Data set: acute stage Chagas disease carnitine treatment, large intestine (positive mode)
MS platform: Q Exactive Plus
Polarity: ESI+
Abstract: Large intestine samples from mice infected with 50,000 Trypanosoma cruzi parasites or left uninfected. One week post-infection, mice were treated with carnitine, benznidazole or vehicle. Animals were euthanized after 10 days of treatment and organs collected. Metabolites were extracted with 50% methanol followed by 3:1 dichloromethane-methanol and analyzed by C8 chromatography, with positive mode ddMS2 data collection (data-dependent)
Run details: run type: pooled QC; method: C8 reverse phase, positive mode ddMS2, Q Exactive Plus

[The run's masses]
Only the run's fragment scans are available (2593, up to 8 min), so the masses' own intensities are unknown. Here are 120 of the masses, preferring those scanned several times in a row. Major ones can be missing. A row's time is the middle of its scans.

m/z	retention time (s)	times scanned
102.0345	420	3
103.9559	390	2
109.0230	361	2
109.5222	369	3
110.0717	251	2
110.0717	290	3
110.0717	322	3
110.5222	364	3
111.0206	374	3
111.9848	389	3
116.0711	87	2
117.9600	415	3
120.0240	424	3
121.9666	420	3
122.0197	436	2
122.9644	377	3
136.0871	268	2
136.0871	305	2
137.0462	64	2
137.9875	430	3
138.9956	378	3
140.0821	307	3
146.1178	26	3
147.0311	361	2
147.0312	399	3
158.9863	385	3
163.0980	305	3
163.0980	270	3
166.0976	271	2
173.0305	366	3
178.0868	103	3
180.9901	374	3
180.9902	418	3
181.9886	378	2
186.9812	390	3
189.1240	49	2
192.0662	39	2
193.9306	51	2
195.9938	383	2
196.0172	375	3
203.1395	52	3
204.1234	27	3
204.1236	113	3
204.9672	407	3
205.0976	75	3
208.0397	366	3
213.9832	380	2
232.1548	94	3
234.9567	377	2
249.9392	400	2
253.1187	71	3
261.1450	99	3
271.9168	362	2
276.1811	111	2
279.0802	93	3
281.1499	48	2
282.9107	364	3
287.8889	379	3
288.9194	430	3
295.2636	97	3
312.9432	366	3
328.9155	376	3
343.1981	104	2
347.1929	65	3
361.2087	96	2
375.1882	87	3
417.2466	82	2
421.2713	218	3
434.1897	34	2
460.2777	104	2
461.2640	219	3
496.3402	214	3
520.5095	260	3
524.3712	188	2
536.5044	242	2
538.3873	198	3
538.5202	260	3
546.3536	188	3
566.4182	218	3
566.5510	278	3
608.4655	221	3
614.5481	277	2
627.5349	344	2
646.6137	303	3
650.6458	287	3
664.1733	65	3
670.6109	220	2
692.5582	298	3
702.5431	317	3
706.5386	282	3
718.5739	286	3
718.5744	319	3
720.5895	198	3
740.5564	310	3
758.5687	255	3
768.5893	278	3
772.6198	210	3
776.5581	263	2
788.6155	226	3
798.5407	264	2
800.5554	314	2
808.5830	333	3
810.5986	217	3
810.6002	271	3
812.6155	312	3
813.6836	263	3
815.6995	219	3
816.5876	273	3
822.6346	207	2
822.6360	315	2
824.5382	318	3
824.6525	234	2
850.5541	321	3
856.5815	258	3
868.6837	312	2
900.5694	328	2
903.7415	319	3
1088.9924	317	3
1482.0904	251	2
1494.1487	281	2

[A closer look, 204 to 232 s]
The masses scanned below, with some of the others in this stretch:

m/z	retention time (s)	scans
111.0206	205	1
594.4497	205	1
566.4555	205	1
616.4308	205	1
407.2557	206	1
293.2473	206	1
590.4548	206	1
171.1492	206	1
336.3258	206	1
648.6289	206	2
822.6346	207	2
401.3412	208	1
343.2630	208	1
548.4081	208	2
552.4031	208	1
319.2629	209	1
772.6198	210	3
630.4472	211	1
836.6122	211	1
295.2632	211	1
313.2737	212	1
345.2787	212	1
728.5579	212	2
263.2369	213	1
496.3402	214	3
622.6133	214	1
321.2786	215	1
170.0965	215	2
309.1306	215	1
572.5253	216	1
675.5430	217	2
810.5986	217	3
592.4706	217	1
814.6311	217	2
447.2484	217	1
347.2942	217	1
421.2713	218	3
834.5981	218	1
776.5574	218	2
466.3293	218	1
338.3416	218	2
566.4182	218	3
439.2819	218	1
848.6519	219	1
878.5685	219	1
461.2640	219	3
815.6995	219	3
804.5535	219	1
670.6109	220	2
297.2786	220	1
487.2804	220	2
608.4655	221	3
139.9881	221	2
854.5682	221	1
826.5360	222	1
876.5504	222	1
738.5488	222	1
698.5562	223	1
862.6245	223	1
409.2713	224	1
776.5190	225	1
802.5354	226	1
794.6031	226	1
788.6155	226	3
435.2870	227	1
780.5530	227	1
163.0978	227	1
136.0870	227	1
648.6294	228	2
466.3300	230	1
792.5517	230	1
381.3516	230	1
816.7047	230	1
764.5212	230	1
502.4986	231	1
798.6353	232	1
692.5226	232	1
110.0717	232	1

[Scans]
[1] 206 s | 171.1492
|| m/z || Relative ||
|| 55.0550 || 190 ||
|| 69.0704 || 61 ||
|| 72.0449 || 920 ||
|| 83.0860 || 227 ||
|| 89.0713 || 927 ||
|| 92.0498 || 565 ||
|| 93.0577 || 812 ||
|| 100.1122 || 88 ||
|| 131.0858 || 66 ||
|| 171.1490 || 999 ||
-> Ion C9H19N2O+, likely [M+H]+ of C9H18N2O; structure open.
Annotated peaks:
- m/z 171.1490 C9H19N2O+ (precursor)
- m/z 100.1122 C6H14N+ (C3H5NO lost)
- m/z 93.0577 C6H7N+•
- m/z 92.0498 C6H6N+
- m/z 89.0713 C3H9N2O+ (C6H10 lost)
- m/z 83.0860 C6H11+ (C3H8N2O lost)
- m/z 72.0449 C3H6NO+ (C6H13N lost)
- m/z 69.0704 C5H9+ (C4H10N2O lost)
- m/z 55.0550 C4H7+ (C5H12N2O lost)
Chance of each structure for C9H18N2O [M+H]+:
- 3-Cyclohexyl-1,1-dimethylurea, CN(C)C(=O)NC1CCCCC1, p=32%
- not listed, p=68%

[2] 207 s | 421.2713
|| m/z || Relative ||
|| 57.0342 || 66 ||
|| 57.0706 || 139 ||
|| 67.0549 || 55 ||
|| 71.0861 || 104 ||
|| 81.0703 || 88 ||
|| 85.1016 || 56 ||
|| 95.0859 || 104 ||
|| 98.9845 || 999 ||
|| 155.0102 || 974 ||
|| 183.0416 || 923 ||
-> Tentative composition C21H42O6P+.
Annotated peaks:
- m/z 183.0416 C5H12O5P+
- m/z 155.0102 C3H8O5P+
- m/z 98.9845 H4O4P+
- m/z 95.0859 C7H11+
- m/z 85.1016 C6H13+
- m/z 81.0703 C6H9+
- m/z 71.0861 C5H11+
- m/z 67.0549 C5H7+
- m/z 57.0706 C4H9+
- m/z 57.0342 C3H5O+

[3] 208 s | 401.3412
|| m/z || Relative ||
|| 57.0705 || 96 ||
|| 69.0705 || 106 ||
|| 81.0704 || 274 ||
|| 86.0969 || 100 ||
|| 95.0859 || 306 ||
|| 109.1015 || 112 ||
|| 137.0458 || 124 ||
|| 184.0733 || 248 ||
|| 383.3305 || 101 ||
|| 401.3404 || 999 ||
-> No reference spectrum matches. Formula: undetermined. Neutral losses: H2O to 383.3305. Low-mass fragments fit 109.1015 C8H13+, 95.0859 C7H11+, 86.0969 C5H12N+, 81.0704 C6H9+, 69.0705 C5H9+, 57.0705 C4H9+.

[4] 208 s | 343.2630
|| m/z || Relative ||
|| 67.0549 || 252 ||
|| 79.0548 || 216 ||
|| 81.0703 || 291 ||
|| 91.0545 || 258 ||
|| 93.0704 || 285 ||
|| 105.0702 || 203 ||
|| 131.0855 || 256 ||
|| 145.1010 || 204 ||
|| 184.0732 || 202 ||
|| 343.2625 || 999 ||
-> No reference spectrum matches. Formula: undetermined. Low-mass fragments fit 145.1010 C11H13+, 131.0855 C10H11+, 105.0702 C8H9+, 93.0704 C7H9+, 91.0545 C7H7+, 81.0703 C6H9+, 79.0548 C6H7+, 67.0549 C5H7+.

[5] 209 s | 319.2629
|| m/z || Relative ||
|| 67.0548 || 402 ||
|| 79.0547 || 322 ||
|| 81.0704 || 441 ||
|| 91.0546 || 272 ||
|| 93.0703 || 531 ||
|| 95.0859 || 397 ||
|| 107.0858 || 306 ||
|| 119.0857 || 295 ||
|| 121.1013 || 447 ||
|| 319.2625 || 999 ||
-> A weak lead: FA 20:3;O methyl ester, C21H36O3, [M+H-H2O]+.
Annotated peaks:
- m/z 319.2625 C21H35O2+ (precursor)
- m/z 121.1013 C9H13+ (C12H22O2 lost)
- m/z 119.0857 C9H11+
- m/z 107.0858 C8H11+
- m/z 95.0859 C7H11+
- m/z 93.0703 C7H9+
- m/z 91.0546 C7H7+
- m/z 81.0704 C6H9+
- m/z 79.0547 C6H7+
- m/z 67.0548 C5H7+

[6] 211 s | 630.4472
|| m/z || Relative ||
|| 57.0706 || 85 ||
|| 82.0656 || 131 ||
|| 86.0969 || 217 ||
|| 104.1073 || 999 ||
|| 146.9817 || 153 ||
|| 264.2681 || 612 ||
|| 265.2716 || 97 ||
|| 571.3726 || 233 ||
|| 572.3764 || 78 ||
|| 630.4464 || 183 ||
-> A weak lead: LPC 24:0, C32H66NO7P, [M+Na]+.
Annotated peaks:
- m/z 630.4464 C32H66NNaO7P+ (precursor)
- m/z 571.3726 C29H57NaO7P+ (C3H9N lost)
- m/z 146.9817 C2H5NaO4P+
- m/z 104.1073 C5H14NO+
- m/z 86.0969 C5H12N+
- m/z 82.0656 C5H8N+
- m/z 57.0706 C4H9+

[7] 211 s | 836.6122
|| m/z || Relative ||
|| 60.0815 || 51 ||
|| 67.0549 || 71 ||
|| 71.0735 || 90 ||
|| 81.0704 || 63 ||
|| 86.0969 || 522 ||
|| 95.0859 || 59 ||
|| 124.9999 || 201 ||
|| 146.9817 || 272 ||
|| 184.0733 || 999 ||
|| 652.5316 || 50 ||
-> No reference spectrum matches. Formula: undetermined. Low-mass fragments fit 95.0859 C7H11+, 86.0969 C5H12N+, 81.0704 C6H9+, 67.0549 C5H7+, 60.0815 C3H10N+.

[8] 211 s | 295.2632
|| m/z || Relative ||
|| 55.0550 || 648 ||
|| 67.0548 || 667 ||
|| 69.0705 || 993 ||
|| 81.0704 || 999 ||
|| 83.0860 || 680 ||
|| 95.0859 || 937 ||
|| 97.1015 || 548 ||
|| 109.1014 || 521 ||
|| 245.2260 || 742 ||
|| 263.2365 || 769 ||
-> A weak lead: FA 18:1;O methyl ester, C19H36O3, [M+H-H2O]+.
Annotated peaks:
- m/z 263.2365 C18H31O+ (CH4O lost)
- m/z 245.2260 C18H29+
- m/z 109.1014 C8H13+ (C11H22O2 lost)
- m/z 97.1015 C7H13+ (C12H22O2 lost)
- m/z 95.0859 C7H11+
- m/z 83.0860 C6H11+
- m/z 81.0704 C6H9+
- m/z 69.0705 C5H9+
- m/z 67.0548 C5H7+
- m/z 55.0550 C4H7+

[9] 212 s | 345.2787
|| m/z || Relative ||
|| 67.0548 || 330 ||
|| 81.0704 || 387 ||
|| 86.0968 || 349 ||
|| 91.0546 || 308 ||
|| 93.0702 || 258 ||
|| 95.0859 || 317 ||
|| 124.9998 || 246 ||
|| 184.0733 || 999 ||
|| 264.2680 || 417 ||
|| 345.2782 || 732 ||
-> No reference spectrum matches. Formula: undetermined. Low-mass fragments fit 95.0859 C7H11+, 93.0702 C7H9+, 91.0546 C7H7+, 86.0968 C5H12N+, 81.0704 C6H9+, 67.0548 C5H7+.

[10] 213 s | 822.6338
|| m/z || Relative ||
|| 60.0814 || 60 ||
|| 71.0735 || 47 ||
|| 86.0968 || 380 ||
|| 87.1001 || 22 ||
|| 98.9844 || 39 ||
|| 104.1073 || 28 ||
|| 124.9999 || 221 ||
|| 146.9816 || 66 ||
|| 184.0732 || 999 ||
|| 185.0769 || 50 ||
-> Probably PC O-40:5, C48H88NO7P, as [M+H]+.
Annotated peaks:
- m/z 184.0732 C5H15NO4P+
- m/z 124.9999 C2H6O4P+
- m/z 86.0968 C5H12N+
- m/z 60.0814 C3H10N+

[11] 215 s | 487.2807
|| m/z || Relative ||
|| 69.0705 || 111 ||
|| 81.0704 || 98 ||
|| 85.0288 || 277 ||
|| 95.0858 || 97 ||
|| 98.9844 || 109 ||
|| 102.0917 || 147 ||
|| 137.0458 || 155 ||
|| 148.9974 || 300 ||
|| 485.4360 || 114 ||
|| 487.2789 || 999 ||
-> Tentative composition C23H45NaO7P+.
Annotated peaks:
- m/z 487.2789 C23H45NaO7P+ (precursor)
- m/z 148.9974 C2H7NaO4P+
- m/z 95.0858 C7H11+
- m/z 85.0288 C4H5O2+
- m/z 81.0704 C6H9+
- m/z 69.0705 C5H9+
Chance of each structure for C23H45O7P [M+Na]+:
- CCCCCCCCC=CCCCCCCCC(=O)OCC(O)COP(=O)(O)OCC, p=39%
- CCCCCCCCC=CCCCCCCCC(=O)OCC(O)COP(=O)(OC)OC, p=19%
- not listed, p=42%

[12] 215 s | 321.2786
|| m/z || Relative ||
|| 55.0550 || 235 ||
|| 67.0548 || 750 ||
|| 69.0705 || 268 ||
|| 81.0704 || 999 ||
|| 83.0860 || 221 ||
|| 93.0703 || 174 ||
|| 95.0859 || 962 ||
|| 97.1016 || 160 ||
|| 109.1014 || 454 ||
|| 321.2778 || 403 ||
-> A weak lead: FA 20:2;O methyl ester, C21H38O3, [M+H-H2O]+.
Annotated peaks:
- m/z 321.2778 C21H37O2+ (precursor)
- m/z 109.1014 C8H13+
- m/z 97.1016 C7H13+
- m/z 95.0859 C7H11+
- m/z 93.0703 C7H9+
- m/z 83.0860 C6H11+
- m/z 81.0704 C6H9+
- m/z 69.0705 C5H9+
- m/z 67.0548 C5H7+
- m/z 55.0550 C4H7+

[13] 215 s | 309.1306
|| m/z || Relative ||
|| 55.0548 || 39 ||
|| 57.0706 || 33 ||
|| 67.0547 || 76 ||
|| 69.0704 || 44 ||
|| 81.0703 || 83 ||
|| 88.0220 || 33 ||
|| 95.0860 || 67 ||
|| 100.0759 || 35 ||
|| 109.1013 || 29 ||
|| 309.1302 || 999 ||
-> Tentative composition C11H21N2O8+. This spectrum alone may not be enough to confirm it.
Annotated peaks:
- m/z 309.1302 C11H21N2O8+ (precursor)
- m/z 109.1013 C8H13+
- m/z 100.0759 C5H10NO+
- m/z 95.0860 C7H11+
- m/z 81.0703 C6H9+
- m/z 69.0704 C5H9+
- m/z 67.0547 C5H7+
- m/z 57.0706 C4H9+
- m/z 55.0548 C4H7+
Chance of each structure for C11H20N2O8 [M+H]+:
- NC(=O)CCC(NCC(=O)C(O)C(O)C(O)CO)C(=O)O, p=30%
- not listed, p=70%

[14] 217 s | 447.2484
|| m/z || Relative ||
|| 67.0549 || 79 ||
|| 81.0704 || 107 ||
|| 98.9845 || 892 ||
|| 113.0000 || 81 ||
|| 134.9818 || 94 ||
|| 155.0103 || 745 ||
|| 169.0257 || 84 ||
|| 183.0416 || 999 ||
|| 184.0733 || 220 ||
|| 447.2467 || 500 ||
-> Tentatively CCCCCCCCCCCCCCCC(=O)OCC(O)COP(=O)(O)OC or a related isomer (C20H41O7P, [M+Na]+). Class: Glycerophospholipids.
Annotated peaks:
- m/z 447.2467 C20H41NaO7P+ (precursor)
- m/z 134.9818 CH5NaO4P+
- m/z 81.0704 C6H9+
- m/z 67.0549 C5H7+

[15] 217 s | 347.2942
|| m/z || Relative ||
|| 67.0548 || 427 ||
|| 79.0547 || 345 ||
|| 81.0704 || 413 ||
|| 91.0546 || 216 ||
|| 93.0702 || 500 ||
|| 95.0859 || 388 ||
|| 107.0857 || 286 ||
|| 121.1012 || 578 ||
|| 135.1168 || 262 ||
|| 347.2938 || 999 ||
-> Probably FA 23:4, C23H38O2, as [M+H]+.
Annotated peaks:
- m/z 347.2938 C23H39O2+ (precursor)
- m/z 135.1168 C10H15+
- m/z 121.1012 C9H13+
- m/z 107.0857 C8H11+
- m/z 95.0859 C7H11+
- m/z 93.0702 C7H9+
- m/z 91.0546 C7H7+
- m/z 81.0704 C6H9+
- m/z 79.0547 C6H7+
- m/z 67.0548 C5H7+

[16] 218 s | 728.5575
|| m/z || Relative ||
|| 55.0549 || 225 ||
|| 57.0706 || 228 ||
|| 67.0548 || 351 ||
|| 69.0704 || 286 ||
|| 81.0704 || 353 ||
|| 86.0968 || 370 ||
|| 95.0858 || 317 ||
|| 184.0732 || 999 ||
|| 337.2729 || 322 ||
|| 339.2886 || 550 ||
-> Tentative composition C41H79NO7P+. Class: Glycerophospholipids. This scan alone may not settle the call.
Annotated peaks:
- m/z 184.0732 C5H15NO4P+
- m/z 95.0858 C7H11+
- m/z 86.0968 C5H12N+
- m/z 81.0704 C6H9+
- m/z 69.0704 C5H9+
- m/z 67.0548 C5H7+
- m/z 57.0706 C4H9+
- m/z 55.0549 C4H7+

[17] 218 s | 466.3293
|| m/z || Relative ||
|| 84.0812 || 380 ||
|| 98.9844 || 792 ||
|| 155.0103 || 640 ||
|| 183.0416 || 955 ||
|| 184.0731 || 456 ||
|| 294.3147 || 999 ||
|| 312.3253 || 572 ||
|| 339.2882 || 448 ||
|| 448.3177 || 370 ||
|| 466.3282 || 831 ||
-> Tentative composition C23H49NO6P+. Class: Glycerophospholipids.
Annotated peaks:
- m/z 466.3282 C23H49NO6P+ (precursor)
- m/z 448.3177 C23H47NO5P+ (H2O lost)
- m/z 184.0731 C5H15NO4P+
- m/z 183.0416 C5H12O5P+
- m/z 155.0103 C3H8O5P+
- m/z 98.9844 H4O4P+
- m/z 84.0812 C5H10N+

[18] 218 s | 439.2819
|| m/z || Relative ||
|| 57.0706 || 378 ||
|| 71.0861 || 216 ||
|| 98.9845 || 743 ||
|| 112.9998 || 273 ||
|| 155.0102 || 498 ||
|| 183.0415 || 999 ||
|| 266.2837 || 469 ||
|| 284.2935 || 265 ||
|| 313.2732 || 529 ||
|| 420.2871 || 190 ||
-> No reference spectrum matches. Formula: undetermined. Low-mass fragments fit 71.0861 C5H11+, 57.0706 C4H9+.

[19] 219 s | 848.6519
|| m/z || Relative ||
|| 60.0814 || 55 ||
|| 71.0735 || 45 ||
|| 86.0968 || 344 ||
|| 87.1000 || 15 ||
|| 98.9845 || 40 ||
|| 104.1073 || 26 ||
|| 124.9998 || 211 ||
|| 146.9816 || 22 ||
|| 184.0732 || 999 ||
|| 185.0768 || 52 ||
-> Ion C50H91NO7P+, likely [M+H]+ of C50H90NO7P; structure open.
Annotated peaks:
- m/z 184.0732 C5H15NO4P+
- m/z 124.9998 C2H6O4P+
- m/z 86.0968 C5H12N+
- m/z 60.0814 C3H10N+

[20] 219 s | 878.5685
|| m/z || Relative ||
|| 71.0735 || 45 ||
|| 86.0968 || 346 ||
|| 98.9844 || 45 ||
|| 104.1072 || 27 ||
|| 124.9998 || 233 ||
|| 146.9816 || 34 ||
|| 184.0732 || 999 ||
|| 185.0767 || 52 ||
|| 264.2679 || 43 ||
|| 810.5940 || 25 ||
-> Probably PC 44:12, C52H80NO8P, as [M+H]+.
Annotated peaks:
- m/z 184.0732 C5H15NO4P+
- m/z 124.9998 C2H6O4P+
- m/z 98.9844 H4O4P+
- m/z 86.0968 C5H12N+

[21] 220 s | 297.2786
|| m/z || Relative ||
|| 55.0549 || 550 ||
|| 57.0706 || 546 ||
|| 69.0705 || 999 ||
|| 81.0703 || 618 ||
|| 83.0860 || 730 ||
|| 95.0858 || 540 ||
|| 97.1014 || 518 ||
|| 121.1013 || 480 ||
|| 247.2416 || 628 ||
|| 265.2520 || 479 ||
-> A weak lead: FA 18:1 methyl ester, C19H36O2, [M+H]+.
Annotated peaks:
- m/z 247.2416 C18H31+
- m/z 121.1013 C9H13+
- m/z 97.1014 C7H13+
- m/z 95.0858 C7H11+
- m/z 83.0860 C6H11+
- m/z 81.0703 C6H9+
- m/z 69.0705 C5H9+
- m/z 57.0706 C4H9+
- m/z 55.0549 C4H7+

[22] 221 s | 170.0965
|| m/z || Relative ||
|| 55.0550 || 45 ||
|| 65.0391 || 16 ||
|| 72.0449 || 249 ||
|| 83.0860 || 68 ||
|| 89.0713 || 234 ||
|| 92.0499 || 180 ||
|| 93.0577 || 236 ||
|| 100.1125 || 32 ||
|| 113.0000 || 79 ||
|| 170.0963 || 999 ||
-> Composition C12H12N+; not identified further.

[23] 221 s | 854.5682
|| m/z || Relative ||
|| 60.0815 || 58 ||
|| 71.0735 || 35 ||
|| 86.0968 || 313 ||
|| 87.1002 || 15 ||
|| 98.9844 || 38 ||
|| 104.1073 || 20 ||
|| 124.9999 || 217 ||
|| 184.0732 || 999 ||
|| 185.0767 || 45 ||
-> Lipid: PC 42:10 (C50H80NO8P, [M+H]+).
Annotated peaks:
- m/z 184.0732 C5H15NO4P+
- m/z 124.9999 C2H6O4P+
- m/z 86.0968 C5H12N+
- m/z 60.0815 C3H10N+

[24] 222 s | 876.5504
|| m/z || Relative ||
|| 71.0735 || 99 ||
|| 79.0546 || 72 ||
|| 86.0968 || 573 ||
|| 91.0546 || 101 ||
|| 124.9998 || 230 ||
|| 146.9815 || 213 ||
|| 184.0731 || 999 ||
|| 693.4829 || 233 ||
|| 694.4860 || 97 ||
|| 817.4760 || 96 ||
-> Elutes with scan 23, and together they fit one molecule, C50H80NO8P, as [M+H]+ there and [M+Na]+ here. The ion is then C50H80NNaO8P+.
Annotated peaks:
- m/z 817.4760 C47H71NaO8P+ (C3H9N lost)
- m/z 146.9815 C2H5NaO4P+
- m/z 91.0546 C7H7+
- m/z 86.0968 C5H12N+
- m/z 79.0546 C6H7+

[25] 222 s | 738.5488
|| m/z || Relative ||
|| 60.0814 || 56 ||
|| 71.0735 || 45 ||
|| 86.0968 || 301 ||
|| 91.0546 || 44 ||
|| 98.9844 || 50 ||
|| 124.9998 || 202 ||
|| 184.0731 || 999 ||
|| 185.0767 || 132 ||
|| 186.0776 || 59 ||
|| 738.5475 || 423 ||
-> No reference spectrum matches. Formula: undetermined. Low-mass fragments fit 86.0968 C5H12N+, 60.0814 C3H10N+.

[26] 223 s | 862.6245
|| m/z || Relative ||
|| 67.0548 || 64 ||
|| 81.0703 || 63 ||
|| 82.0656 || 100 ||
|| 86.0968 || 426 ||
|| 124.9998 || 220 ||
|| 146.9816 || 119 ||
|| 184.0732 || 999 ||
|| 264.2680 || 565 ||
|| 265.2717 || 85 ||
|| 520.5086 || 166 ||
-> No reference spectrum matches. Formula: undetermined. Low-mass fragments fit 86.0968 C5H12N+, 82.0656 C5H8N+, 81.0703 C6H9+, 67.0548 C5H7+.

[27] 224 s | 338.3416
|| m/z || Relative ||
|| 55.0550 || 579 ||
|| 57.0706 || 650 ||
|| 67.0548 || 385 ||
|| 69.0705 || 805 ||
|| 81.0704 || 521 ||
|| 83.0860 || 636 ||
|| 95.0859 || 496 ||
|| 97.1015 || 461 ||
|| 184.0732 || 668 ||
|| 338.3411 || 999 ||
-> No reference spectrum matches. Formula: undetermined. Low-mass fragments fit 97.1015 C7H13+, 95.0859 C7H11+, 83.0860 C6H11+, 81.0704 C6H9+, 69.0705 C5H9+, 67.0548 C5H7+, 57.0706 C4H9+, 55.0550 C4H7+.

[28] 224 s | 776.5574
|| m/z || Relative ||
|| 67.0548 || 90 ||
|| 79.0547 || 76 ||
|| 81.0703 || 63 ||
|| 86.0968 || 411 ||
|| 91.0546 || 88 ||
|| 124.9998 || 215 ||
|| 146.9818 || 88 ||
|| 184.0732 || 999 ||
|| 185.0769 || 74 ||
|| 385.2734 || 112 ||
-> Tentative composition C45H79NO7P+. Class: Glycerophospholipids.
Annotated peaks:
- m/z 184.0732 C5H15NO4P+
- m/z 124.9998 C2H6O4P+
- m/z 91.0546 C7H7+
- m/z 86.0968 C5H12N+
- m/z 81.0703 C6H9+
- m/z 79.0547 C6H7+
- m/z 67.0548 C5H7+

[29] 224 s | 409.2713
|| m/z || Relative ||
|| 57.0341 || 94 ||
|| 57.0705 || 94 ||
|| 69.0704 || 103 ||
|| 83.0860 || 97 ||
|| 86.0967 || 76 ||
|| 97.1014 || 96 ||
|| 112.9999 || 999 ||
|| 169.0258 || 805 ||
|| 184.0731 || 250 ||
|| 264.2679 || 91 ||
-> Ion C20H42O6P+, likely [M+H]+ of C20H41O6P; structure open.
Annotated peaks:
- m/z 169.0258 C4H10O5P+
- m/z 112.9999 CH6O4P+
- m/z 97.1014 C7H13+
- m/z 83.0860 C6H11+
- m/z 69.0704 C5H9+
- m/z 57.0705 C4H9+
- m/z 57.0341 C3H5O+
Chance of each structure for C20H41O6P [M+H]+:
- CCCCCCCCCCCCCCCC1OCC(COP(=O)(O)OC)O1 (in silico), p=19%
- not listed, p=81%

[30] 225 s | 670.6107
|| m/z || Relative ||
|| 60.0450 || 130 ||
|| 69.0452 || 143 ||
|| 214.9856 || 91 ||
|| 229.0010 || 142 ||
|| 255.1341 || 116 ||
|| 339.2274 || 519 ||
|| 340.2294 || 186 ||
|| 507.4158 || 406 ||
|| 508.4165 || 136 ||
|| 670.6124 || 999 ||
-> Composition C42H81NNaO3+; not identified further. Another ion of the same compound would help confirm this.

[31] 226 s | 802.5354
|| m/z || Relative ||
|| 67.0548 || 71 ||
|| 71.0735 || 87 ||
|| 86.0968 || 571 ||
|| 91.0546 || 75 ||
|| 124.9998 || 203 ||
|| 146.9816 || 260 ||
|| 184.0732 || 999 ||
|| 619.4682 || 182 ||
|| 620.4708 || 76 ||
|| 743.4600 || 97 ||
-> Tentative composition C44H78NNaO8P+. Class: Glycerophospholipids.
Annotated peaks:
- m/z 146.9816 C2H5NaO4P+
- m/z 91.0546 C7H7+
- m/z 86.0968 C5H12N+
- m/z 67.0548 C5H7+

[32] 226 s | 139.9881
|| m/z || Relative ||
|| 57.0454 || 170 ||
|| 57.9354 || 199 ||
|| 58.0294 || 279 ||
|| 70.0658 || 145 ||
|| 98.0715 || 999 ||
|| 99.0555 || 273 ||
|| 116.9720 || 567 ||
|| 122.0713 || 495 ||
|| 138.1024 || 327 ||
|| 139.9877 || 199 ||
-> Reads as inorganic or metal-containing ion. This scan alone may not settle the call.

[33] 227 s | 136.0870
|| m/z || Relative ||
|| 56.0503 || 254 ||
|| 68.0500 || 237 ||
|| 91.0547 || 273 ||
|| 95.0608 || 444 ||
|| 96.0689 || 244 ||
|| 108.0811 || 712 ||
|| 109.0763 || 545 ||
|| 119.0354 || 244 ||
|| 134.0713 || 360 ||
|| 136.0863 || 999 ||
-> Composition C7H10N3+; not identified further.
Annotated peaks:
- m/z 136.0863 C7H10N3+ (precursor)
- m/z 109.0763 C6H9N2+ (HCN lost)
- m/z 95.0608 C5H7N2+ (C2H3N lost)
- m/z 68.0500 C4H6N+ (C3H4N2 lost)
- m/z 56.0503 C3H6N+ (C4H4N2 lost)

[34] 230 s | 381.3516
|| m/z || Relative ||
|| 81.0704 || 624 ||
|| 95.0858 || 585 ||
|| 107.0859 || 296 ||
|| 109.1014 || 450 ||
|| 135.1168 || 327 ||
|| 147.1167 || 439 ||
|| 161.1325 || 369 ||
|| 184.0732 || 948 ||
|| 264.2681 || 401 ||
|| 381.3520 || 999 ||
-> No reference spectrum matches. Formula: undetermined. Low-mass fragments fit 161.1325 C12H17+, 147.1167 C11H15+, 135.1168 C10H15+, 109.1014 C8H13+, 107.0859 C8H11+, 95.0858 C7H11+, 81.0704 C6H9+.

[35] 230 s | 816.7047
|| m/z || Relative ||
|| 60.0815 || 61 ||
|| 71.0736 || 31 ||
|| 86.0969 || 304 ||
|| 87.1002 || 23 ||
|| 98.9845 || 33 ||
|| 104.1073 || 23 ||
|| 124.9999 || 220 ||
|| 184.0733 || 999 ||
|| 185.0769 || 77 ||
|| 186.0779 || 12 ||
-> Probably SM 42:1;O2, C47H95N2O6P, as [M+H]+. The selected precursor is its M+1 isotope peak.

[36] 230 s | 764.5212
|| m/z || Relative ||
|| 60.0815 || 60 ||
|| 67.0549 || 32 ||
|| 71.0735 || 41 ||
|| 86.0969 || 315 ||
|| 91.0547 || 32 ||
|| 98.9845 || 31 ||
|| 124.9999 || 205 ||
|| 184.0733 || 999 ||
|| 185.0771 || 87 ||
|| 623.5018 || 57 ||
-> Tentative composition C43H75NO8P+. Class: Glycerophospholipids.
Annotated peaks:
- m/z 184.0733 C5H15NO4P+
- m/z 124.9999 C2H6O4P+
- m/z 86.0969 C5H12N+
- m/z 60.0815 C3H10N+

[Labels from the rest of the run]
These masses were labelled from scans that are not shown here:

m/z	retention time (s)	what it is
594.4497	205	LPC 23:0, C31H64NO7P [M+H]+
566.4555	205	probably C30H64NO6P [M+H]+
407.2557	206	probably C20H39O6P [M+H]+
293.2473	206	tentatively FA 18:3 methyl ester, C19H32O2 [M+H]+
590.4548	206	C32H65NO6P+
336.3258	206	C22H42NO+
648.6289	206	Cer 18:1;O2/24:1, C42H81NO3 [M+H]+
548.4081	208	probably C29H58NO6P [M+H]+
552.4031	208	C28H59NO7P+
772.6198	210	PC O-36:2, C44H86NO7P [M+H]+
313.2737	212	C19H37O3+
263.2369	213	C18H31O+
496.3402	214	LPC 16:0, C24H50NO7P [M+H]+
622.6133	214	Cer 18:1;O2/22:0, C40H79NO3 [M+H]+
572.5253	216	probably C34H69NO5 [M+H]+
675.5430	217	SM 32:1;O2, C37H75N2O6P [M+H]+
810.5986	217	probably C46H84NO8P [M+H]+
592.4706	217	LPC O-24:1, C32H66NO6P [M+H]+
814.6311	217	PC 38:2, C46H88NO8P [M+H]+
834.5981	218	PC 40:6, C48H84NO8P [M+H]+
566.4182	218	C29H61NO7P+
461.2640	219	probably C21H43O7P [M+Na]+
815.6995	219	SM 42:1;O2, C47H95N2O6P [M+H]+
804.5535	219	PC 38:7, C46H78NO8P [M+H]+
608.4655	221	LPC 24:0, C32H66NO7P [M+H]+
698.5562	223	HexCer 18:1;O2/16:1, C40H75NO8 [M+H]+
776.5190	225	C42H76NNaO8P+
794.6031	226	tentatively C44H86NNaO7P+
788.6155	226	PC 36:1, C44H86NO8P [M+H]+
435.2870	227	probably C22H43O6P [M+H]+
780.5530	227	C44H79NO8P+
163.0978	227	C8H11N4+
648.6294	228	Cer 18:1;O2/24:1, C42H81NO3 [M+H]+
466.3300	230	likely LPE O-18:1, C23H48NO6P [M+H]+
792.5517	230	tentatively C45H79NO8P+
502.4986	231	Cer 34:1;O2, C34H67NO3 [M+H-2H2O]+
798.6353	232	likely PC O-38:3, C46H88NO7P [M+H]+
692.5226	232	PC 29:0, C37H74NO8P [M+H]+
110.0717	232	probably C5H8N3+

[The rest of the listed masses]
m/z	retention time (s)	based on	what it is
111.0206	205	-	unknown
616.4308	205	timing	probably [M+Na]+ of the molecule that gives 594.4497 (LPC 23:0)
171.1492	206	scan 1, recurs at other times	probably C9H18N2O [M+H]+ (perhaps background, or a peak's tail)
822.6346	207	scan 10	likely PC O-40:5, C48H88NO7P [M+H]+
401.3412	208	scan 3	unknown
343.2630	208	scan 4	unknown
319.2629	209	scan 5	tentatively FA 20:3;O methyl ester, C21H36O3 [M+H-H2O]+
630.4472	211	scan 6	tentatively LPC 24:0, C32H66NO7P [M+Na]+
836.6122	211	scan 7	unknown
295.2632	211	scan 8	tentatively FA 18:1;O methyl ester, C19H36O3 [M+H-H2O]+
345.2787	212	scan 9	unknown
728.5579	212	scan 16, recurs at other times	tentatively C41H79NO7P+ (perhaps background, or a peak's tail)
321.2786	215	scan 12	tentatively FA 20:2;O methyl ester, C21H38O3 [M+H-H2O]+
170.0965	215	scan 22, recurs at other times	probably C12H12N+ (perhaps background, or a peak's tail)
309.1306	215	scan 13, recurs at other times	tentatively C11H21N2O8+ (perhaps background, or a peak's tail)
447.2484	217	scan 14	tentatively CCCCCCCCCCCCCCCC(=O)OCC(O)COP(=O)(O)OC or an isomer, C20H41O7P [M+Na]+
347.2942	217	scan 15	likely FA 23:4, C23H38O2 [M+H]+
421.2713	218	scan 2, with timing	probably [M+H-H2O]+ of the molecule that gives 461.2640 (C21H43O7P)
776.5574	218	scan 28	tentatively C45H79NO7P+
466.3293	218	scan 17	tentatively C23H49NO6P+
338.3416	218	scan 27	unknown
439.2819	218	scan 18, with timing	probably [M+H]+ of the molecule that gives 461.2640 (C21H43O7P)
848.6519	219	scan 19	probably C50H90NO7P [M+H]+
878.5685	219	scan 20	likely PC 44:12, C52H80NO8P [M+H]+
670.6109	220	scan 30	probably C42H81NNaO3+
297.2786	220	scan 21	tentatively FA 18:1 methyl ester, C19H36O2 [M+H]+
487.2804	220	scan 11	tentatively C23H45NaO7P+
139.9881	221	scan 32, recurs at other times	probably an inorganic or metal-containing ion (perhaps background, or a peak's tail)
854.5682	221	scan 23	PC 42:10, C50H80NO8P [M+H]+
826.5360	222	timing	probably [M+Na]+ of the molecule that gives 804.5535 (PC 38:7)
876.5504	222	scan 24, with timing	probably [M+Na]+ of the molecule that gives 854.5682 (PC 42:10)
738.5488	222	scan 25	unknown
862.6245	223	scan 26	unknown
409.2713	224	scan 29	probably C20H41O6P [M+H]+
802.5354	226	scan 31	tentatively C44H78NNaO8P+
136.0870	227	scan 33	C7H10N3+
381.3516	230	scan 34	unknown
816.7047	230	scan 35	perhaps an isotope peak of C47H96N2O6P+
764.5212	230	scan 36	tentatively C43H75NO8P+

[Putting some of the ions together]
- At 205 s, 2 masses probably come from one molecule, LPC 23:0 (C31H64NO7P): 594.4497 [M+H]+ and 616.4308 [M+Na]+.
- At 219 s, 3 masses probably come from one molecule, C21H43O7P: 461.2640 [M+Na]+, 439.2819 [M+H]+ and 421.2713 [M+H-H2O]+.
- At 219 s, 2 masses probably come from one molecule, PC 38:7 (C46H78NO8P): 804.5535 [M+H]+ and 826.5360 [M+Na]+.
- At 221 s, 2 masses probably come from one molecule, PC 42:10 (C50H80NO8P): 854.5682 [M+H]+ and 876.5504 [M+Na]+.